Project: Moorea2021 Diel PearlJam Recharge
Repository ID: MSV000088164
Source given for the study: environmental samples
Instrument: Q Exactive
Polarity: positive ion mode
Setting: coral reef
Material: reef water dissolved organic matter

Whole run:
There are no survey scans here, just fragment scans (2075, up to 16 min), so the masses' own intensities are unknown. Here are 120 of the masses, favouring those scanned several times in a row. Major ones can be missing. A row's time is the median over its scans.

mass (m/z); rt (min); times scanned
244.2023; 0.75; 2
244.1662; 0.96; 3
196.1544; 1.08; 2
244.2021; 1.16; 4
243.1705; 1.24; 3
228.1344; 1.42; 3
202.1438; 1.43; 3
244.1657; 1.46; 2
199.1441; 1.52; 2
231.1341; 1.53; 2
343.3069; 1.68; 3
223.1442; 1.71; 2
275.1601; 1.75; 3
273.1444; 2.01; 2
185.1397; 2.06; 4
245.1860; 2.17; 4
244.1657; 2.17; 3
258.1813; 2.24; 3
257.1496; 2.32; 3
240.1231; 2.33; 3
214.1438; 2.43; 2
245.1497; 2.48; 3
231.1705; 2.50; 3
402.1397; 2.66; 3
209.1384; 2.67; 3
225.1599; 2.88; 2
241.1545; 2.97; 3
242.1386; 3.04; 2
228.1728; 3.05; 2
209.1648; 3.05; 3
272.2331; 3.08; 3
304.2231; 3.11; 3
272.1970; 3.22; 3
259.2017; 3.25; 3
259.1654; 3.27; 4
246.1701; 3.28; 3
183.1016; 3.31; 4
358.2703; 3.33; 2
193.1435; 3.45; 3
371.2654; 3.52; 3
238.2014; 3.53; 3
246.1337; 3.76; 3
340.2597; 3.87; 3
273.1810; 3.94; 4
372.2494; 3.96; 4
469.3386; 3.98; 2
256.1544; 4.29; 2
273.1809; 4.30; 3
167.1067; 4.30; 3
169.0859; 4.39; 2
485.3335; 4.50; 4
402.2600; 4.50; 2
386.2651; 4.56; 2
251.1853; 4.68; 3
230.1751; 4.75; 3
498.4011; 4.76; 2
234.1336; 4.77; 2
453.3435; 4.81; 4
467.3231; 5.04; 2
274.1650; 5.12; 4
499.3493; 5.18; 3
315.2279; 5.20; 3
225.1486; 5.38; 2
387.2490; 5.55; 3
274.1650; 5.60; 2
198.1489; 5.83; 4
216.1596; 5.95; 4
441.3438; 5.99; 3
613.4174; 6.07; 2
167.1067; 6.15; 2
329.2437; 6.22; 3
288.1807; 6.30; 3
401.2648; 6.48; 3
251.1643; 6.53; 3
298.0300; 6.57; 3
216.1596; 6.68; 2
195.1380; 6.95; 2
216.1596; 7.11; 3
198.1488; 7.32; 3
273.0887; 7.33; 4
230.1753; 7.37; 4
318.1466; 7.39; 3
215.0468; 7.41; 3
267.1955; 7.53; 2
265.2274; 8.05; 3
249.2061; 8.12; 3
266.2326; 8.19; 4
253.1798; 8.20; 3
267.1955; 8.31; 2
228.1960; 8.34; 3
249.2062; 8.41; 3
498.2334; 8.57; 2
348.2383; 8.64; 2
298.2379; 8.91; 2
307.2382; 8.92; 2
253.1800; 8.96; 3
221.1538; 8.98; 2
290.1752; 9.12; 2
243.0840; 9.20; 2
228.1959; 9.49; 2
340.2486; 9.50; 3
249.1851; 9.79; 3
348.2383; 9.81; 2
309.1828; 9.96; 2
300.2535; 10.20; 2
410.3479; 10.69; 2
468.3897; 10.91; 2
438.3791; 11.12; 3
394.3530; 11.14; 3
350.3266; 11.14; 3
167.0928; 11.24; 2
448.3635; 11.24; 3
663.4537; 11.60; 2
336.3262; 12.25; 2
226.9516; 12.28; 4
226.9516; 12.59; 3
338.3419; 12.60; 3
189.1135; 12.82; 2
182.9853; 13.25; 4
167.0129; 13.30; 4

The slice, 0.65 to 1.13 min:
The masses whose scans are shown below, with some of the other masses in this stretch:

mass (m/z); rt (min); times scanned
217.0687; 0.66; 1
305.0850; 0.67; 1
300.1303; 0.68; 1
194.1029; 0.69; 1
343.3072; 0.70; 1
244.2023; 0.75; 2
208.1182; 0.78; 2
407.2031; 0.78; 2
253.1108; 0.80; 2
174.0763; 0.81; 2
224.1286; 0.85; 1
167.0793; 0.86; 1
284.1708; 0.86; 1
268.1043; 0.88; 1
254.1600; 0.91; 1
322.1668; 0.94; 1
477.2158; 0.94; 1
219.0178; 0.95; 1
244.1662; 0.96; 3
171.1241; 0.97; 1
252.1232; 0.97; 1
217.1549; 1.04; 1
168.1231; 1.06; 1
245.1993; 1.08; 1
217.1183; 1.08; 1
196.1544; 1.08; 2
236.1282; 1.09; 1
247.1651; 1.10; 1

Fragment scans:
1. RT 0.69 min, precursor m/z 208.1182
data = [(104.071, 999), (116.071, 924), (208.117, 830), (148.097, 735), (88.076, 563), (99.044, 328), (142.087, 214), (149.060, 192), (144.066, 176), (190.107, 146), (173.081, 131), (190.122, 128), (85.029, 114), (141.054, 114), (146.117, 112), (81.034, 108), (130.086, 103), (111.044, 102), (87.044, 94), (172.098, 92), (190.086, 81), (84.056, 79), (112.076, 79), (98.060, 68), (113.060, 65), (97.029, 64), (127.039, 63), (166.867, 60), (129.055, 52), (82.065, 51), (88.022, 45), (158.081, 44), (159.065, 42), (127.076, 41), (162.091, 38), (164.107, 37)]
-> Composition C8H18NO5+; not identified further.

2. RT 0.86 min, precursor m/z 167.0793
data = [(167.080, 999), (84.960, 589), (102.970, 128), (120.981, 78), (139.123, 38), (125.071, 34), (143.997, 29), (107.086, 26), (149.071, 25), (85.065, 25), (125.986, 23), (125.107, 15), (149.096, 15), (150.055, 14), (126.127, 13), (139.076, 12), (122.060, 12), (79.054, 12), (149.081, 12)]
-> Likely inorganic or metal-containing ion.

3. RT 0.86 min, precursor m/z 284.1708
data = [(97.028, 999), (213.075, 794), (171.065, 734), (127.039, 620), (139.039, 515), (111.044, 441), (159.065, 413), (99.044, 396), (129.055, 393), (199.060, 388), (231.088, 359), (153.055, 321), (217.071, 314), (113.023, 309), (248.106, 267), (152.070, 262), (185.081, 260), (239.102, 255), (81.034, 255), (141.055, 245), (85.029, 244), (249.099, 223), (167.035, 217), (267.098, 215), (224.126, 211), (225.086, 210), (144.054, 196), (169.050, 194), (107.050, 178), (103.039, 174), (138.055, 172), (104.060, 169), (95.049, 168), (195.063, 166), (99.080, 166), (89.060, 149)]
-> Best ion formula, uncertain: C11H26NO7+. Another ion of the same compound would help confirm this.

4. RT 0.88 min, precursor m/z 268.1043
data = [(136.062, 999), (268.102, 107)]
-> Losses from the precursor: C5H8O4 to 136.062. [M+H]+ of C10H13N5O4, probably Adenosine, Nc1ncnc2c1ncn2C1OC(CO)C(O)C1O. A better scan would help confirm this.
Candidates for C10H13N5O4 [M+H]+, with the chance of each: Adenosine, Nc1ncnc2c1ncn2C1OC(CO)C(O)C1O: 70%; not listed: 30%

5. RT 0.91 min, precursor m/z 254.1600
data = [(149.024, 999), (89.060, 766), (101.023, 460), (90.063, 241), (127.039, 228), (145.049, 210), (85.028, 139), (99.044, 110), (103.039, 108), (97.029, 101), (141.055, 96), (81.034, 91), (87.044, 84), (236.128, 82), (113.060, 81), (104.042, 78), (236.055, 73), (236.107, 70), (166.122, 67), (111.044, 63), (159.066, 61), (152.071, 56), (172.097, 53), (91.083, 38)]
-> Best ion formula, uncertain: C10H24NO6+.

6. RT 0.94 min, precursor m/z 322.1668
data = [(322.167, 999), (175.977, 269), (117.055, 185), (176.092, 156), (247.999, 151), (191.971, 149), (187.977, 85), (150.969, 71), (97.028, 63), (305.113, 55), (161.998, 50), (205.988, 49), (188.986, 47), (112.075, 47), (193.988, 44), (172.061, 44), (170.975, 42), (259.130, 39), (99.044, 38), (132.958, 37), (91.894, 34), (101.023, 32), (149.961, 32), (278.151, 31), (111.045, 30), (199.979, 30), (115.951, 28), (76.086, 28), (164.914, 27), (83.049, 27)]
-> Low-mass fragments fit 172.061 C7H10NO4+, 117.055 C5H9O3+, 112.075 C6H10NO+, 99.044 C5H7O2+, 97.028 C5H5O2+. Formula: undetermined. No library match.

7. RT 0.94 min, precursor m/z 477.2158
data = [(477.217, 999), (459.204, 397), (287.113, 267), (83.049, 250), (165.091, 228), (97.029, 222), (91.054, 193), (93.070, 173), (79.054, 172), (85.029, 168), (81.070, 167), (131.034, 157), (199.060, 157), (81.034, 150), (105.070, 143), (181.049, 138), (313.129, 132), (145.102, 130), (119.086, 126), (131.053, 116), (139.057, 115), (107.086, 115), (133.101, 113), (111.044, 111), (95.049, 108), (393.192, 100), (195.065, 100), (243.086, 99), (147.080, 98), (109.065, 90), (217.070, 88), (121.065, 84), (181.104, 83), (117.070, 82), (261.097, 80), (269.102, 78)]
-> Losses from the precursor: H2O to 459.204. Low-mass fragments fit 97.029 C5H5O2+, 93.070 C7H9+, 91.054 C7H7+, 83.049 C5H7O+, 79.054 C6H7+. Often a marker: 91.054 (benzyl or tropylium); isomers are possible. Candidate ion formulas, none certain: C22H37O9S+ 0.30. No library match.

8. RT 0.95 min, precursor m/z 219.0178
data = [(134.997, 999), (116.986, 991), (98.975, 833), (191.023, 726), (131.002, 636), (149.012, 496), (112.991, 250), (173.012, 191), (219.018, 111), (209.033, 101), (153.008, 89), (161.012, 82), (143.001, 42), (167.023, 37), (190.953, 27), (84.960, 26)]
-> Reads as calcium adduct ion (CaC6H11O6+).

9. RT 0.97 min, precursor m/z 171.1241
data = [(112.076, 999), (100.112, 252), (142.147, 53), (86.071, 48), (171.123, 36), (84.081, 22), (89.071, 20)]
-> C7H15N4O+; most likely C7H14N4O as [M+H]+. No structure assigned.
Candidates for C7H14N4O [M+H]+, with the chance of each: CC=CC(=O)NCCN=C(N)N (in silico): 20%; N-[2-(diaminomethylideneamino)ethyl]cyclopropanecarboxamide, NC(N)=NCCNC(=O)C1CC1: 4%; 2-[2-(2-oxopyrrolidin-1-yl)ethyl]guanidine, NC(N)=NCCN1CCCC1=O: 4%; not listed: 72%

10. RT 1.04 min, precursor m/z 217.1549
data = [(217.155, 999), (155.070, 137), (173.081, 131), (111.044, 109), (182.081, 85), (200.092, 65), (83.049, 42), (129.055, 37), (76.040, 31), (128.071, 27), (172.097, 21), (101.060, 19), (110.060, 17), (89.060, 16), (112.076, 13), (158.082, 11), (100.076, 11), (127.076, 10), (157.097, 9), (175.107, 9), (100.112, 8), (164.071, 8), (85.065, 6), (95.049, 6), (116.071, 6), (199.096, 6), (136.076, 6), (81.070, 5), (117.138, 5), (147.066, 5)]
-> Losses from the precursor: C2H7N to 172.097. Best ion formula, uncertain: C10H21N2O3+. This spectrum alone may not be enough to confirm it.

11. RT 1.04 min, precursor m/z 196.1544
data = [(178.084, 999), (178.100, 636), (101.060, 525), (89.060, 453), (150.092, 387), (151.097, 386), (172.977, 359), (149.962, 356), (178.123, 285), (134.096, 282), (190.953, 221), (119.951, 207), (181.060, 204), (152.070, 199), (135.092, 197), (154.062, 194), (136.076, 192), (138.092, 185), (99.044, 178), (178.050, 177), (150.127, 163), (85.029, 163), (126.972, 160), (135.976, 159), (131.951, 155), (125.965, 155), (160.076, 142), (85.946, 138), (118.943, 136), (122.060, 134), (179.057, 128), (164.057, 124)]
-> Losses from the precursor: C2H7N to 151.097. Best ion formula, uncertain: C8H22NO4+. A better scan would help confirm this.

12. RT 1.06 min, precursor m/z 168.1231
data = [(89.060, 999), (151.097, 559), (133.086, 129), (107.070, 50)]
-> Losses from the precursor: NH3 to 151.097, H2O + NH3 to 133.086. [M+NH4]+ of C6H14O4, probably Triethylene glycol, OCCOCCOCCO. Class: Organooxygen compounds.
Candidates for C6H14O4 [M+NH4]+, with the chance of each: Triethylene glycol, OCCOCCOCCO: 81%; not listed: 19%

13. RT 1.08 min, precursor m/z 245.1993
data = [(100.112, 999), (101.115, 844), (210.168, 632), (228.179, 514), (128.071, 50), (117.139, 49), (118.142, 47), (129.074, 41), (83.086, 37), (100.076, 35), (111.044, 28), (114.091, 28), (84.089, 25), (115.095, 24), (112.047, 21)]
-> Low-mass fragments fit 100.112 C6H14N+. Formula: undetermined. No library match.

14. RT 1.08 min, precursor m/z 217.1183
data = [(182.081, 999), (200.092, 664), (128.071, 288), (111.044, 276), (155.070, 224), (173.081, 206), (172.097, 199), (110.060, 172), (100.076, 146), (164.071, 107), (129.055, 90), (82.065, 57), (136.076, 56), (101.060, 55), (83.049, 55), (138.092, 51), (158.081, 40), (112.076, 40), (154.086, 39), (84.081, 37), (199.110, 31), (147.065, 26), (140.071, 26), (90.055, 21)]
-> Composition C9H17N2O4+; not identified further.

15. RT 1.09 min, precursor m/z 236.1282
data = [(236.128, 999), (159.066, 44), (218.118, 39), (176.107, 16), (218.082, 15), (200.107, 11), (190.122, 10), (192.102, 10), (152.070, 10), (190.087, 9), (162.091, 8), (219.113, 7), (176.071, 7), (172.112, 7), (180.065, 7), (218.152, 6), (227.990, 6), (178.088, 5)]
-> Losses from the precursor: H2O to 218.118, 2 H2O to 200.107, CH2O2 to 190.122, C2H4O2 to 176.107. Best ion formula, uncertain: C13H18NO3+.

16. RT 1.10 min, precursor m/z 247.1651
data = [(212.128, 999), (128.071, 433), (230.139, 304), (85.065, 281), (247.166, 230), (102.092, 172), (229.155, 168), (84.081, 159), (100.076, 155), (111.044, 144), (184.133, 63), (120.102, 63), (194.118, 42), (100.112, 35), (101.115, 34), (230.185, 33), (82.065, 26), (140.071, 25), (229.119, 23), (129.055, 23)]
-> Composition C11H23N2O4+; not identified further.

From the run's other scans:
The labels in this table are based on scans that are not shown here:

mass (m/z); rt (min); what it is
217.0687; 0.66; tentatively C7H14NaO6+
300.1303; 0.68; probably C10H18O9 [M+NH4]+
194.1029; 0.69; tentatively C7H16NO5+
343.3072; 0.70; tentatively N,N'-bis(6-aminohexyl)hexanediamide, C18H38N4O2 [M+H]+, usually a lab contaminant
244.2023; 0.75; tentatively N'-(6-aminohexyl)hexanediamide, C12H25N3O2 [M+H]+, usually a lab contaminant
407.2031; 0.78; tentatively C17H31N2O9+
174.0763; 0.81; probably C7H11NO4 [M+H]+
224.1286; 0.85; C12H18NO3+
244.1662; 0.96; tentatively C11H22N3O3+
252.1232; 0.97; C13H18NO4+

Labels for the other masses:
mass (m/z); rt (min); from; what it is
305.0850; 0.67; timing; probably [M+Na]+ of the molecule that gives 300.1303 (C10H18O9)
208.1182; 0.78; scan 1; C8H18NO5+
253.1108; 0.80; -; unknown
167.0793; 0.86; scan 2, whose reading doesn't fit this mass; unknown
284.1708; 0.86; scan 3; tentatively C11H26NO7+
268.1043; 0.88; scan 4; likely Adenosine, C10H13N5O4 [M+H]+
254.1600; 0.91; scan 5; tentatively C10H24NO6+
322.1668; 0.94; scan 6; unknown
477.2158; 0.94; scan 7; unknown
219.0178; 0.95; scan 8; probably a calcium adduct ion
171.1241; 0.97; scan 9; probably C7H14N4O [M+H]+
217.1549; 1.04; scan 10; tentatively C10H21N2O3+
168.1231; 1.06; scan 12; likely Triethylene glycol, C6H14O4 [M+NH4]+, usually a lab contaminant
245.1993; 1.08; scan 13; unknown
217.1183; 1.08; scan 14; C9H17N2O4+
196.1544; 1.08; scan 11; tentatively C8H22NO4+
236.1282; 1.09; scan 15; tentatively C13H18NO3+
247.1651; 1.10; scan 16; C11H23N2O4+

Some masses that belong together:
- At 0.68 min, 2 masses probably come from one molecule, C10H18O9: 300.1303 [M+NH4]+ and 305.0850 [M+Na]+.